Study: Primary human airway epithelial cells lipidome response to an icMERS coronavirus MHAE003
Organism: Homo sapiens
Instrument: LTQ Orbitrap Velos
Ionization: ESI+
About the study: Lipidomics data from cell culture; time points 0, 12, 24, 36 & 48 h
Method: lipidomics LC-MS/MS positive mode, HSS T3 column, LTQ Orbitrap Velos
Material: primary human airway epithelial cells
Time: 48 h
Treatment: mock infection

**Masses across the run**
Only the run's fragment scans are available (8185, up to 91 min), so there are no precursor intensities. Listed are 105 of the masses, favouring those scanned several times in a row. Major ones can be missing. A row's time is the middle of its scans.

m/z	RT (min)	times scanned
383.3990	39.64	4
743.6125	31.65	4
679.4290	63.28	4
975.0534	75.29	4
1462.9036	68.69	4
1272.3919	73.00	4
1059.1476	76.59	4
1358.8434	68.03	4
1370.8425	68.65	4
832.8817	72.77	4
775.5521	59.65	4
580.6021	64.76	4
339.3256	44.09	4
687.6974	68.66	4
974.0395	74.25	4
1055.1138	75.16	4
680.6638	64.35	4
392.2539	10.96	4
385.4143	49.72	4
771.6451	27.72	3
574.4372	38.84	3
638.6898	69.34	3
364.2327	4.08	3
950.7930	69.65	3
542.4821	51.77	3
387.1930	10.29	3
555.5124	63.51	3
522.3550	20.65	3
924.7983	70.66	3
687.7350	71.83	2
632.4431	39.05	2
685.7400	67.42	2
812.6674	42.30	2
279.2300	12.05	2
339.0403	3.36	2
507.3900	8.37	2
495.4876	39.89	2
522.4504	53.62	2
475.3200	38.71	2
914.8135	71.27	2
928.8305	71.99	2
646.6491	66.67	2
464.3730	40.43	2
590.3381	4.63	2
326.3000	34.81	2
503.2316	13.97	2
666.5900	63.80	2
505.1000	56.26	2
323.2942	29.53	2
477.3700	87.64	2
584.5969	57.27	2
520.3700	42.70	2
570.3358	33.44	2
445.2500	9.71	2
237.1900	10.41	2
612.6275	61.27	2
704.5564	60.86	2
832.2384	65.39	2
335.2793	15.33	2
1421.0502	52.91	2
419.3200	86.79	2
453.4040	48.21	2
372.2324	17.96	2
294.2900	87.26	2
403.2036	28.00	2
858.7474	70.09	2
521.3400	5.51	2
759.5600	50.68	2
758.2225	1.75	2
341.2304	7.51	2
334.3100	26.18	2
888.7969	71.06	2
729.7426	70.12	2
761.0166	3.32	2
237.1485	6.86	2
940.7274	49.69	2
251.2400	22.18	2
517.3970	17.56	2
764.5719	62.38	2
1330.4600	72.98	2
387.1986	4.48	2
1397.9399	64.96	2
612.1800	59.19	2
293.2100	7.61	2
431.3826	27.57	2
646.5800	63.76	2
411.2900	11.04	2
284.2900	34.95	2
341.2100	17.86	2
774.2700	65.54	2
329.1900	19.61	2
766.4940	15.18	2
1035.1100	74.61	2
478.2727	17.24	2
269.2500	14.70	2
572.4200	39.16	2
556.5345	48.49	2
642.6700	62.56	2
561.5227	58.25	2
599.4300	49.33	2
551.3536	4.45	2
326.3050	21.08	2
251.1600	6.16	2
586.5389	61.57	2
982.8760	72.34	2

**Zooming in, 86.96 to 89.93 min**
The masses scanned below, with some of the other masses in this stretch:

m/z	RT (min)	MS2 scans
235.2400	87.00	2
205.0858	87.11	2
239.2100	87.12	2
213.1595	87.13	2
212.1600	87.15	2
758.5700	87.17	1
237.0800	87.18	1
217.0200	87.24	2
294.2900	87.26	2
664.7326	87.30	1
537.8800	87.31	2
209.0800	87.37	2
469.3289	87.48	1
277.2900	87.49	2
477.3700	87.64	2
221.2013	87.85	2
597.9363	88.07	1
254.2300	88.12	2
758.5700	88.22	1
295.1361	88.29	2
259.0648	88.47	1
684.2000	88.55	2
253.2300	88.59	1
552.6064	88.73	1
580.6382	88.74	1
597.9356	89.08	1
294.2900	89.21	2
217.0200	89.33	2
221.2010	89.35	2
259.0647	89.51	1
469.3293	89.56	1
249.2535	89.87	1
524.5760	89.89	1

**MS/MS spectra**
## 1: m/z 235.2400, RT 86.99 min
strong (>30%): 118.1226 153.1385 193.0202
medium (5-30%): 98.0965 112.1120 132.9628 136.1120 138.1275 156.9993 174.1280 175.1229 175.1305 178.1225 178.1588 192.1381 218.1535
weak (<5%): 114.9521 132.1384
The ion at 118.1226 would be the monomer if this is a proton-bound dimer.

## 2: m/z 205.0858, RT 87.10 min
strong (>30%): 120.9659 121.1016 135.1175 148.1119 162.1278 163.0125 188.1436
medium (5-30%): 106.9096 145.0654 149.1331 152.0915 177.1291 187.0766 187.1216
Precursor loses H2O to 187.0766, C2H4O2 to 145.0654. By mass alone: 121.1016 C9H13+.

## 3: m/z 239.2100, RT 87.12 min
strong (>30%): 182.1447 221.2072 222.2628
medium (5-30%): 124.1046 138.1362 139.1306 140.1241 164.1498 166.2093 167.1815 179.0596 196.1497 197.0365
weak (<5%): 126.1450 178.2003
Ion formula C14H27N2O+; adduct and structure open. A better scan would help confirm this. Much of the strong signal is not assigned to this ion.

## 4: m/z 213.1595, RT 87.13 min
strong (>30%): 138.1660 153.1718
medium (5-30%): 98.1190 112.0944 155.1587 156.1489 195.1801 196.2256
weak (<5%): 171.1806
Ion formula C11H21N2O2+; adduct and structure open. A better scan would help confirm this. Much of the strong signal is not assigned to this ion.

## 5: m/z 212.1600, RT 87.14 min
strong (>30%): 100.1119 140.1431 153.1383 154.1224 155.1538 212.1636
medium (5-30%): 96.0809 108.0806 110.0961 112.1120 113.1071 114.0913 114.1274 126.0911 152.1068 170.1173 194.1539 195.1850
By mass alone: 114.1274 C7H16N+, 100.1119 C6H14N+.

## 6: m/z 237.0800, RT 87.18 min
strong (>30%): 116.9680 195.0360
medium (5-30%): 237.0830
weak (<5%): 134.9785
Reads as inorganic or metal-containing ion.

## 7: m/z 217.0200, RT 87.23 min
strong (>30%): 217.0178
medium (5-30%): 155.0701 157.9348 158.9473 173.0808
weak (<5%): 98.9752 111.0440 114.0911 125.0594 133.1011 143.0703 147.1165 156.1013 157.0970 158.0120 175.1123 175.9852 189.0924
Not annotated.

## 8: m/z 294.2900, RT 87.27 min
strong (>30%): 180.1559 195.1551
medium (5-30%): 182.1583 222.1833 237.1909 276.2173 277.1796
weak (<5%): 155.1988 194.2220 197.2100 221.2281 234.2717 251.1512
Ion formula C18H36N3+; adduct and structure open. A better scan would help confirm this. Much of the strong signal is not assigned to this ion.

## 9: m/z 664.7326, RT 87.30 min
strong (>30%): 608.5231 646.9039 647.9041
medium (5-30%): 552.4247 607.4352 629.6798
Reads as inorganic or metal-containing ion. A better scan would help confirm this.

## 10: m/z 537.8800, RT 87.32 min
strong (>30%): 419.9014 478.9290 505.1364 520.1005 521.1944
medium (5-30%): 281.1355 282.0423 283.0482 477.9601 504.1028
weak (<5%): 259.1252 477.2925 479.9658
Reads as inorganic or metal-containing ion. A better scan would help confirm this.

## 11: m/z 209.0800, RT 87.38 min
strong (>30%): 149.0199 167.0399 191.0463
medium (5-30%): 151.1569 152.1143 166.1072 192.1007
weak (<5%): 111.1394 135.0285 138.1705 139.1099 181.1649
Best ion formula, uncertain: C11H13O4+. A better scan would help confirm this. Much of the strong signal is not assigned to this ion.

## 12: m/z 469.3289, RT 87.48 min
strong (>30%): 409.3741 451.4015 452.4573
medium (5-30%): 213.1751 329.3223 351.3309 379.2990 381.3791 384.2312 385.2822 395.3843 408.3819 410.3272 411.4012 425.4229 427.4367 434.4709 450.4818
Best ion formula, uncertain: C28H46NaO4+. A better scan would help confirm this.

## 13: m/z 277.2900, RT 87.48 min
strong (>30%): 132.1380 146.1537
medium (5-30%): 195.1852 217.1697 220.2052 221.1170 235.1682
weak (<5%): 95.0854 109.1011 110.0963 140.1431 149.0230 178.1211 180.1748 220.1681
Unknown.

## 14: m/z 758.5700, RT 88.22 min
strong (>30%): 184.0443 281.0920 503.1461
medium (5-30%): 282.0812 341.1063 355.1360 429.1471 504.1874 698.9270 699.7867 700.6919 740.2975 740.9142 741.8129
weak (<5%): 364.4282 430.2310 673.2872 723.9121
Best ion formula, uncertain: C42H81NO8P+.

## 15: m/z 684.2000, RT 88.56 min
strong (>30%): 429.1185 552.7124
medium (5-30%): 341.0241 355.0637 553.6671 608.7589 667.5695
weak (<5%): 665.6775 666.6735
Reads as siloxane background ion. A better scan would help confirm this.

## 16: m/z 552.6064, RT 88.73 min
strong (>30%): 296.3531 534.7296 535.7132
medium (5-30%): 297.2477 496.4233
Best ion formula, uncertain: C37H78NO+.

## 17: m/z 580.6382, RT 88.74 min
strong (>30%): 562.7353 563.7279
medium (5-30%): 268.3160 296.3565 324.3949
Reads as inorganic or metal-containing ion.

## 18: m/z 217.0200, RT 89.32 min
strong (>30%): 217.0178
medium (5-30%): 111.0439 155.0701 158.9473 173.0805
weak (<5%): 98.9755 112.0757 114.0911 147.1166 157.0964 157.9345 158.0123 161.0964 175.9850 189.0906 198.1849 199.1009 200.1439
Unassigned.

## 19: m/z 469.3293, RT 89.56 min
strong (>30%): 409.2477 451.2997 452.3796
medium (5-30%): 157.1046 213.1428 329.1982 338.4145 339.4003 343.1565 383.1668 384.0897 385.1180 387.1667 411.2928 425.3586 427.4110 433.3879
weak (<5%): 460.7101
Best ion formula, uncertain: C28H46NaO4+. A better scan would help confirm this.

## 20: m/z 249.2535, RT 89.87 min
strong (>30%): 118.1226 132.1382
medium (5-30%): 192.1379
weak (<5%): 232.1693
By mass alone: 132.1382 C7H18NO+, 118.1226 C6H16NO+.

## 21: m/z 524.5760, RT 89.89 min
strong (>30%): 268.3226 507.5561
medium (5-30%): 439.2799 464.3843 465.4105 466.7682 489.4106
Best ion formula, uncertain: C35H74NO+.

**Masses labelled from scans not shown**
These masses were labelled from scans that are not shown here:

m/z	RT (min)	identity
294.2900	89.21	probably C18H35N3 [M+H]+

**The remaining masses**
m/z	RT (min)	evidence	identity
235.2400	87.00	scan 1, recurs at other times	not assigned (perhaps background, or a peak's tail)
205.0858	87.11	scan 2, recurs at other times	not assigned (perhaps background, or a peak's tail)
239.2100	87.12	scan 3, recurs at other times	probably C14H27N2O+ (the spectrum may be mixed) (perhaps background, or a peak's tail)
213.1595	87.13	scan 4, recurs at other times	probably C11H21N2O2+ (the spectrum may be mixed) (perhaps background, or a peak's tail)
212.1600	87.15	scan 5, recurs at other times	not assigned (perhaps background, or a peak's tail)
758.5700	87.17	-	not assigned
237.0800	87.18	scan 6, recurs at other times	probably an inorganic or metal-containing ion (perhaps background, or a peak's tail)
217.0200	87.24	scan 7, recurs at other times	not assigned (perhaps background, or a peak's tail)
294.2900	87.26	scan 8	probably C18H36N3+ (the spectrum may be mixed)
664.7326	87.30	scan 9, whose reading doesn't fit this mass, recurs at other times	not assigned (perhaps background, or a peak's tail)
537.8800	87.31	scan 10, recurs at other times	probably an inorganic or metal-containing ion (perhaps background, or a peak's tail)
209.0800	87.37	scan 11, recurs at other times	tentatively C11H13O4+ (the spectrum may be mixed) (perhaps background, or a peak's tail)
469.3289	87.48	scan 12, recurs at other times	tentatively C28H46NaO4+ (perhaps background, or a peak's tail)
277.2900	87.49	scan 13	not assigned
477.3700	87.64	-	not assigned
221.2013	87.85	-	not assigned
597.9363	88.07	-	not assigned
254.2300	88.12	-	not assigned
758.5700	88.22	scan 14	tentatively C42H81NO8P+
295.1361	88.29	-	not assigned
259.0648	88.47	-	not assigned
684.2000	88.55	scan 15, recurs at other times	probably a siloxane background ion (perhaps background, or a peak's tail)
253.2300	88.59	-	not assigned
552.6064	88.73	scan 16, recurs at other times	tentatively C37H78NO+ (perhaps background, or a peak's tail)
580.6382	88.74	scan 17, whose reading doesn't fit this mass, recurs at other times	not assigned (perhaps background, or a peak's tail)
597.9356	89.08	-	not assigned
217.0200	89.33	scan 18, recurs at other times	not assigned (perhaps background, or a peak's tail)
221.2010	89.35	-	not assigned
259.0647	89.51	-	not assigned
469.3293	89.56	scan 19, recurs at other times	tentatively C28H46NaO4+ (perhaps background, or a peak's tail)
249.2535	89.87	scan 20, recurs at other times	not assigned (perhaps background, or a peak's tail)
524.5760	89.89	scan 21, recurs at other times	tentatively C35H74NO+ (perhaps background, or a peak's tail)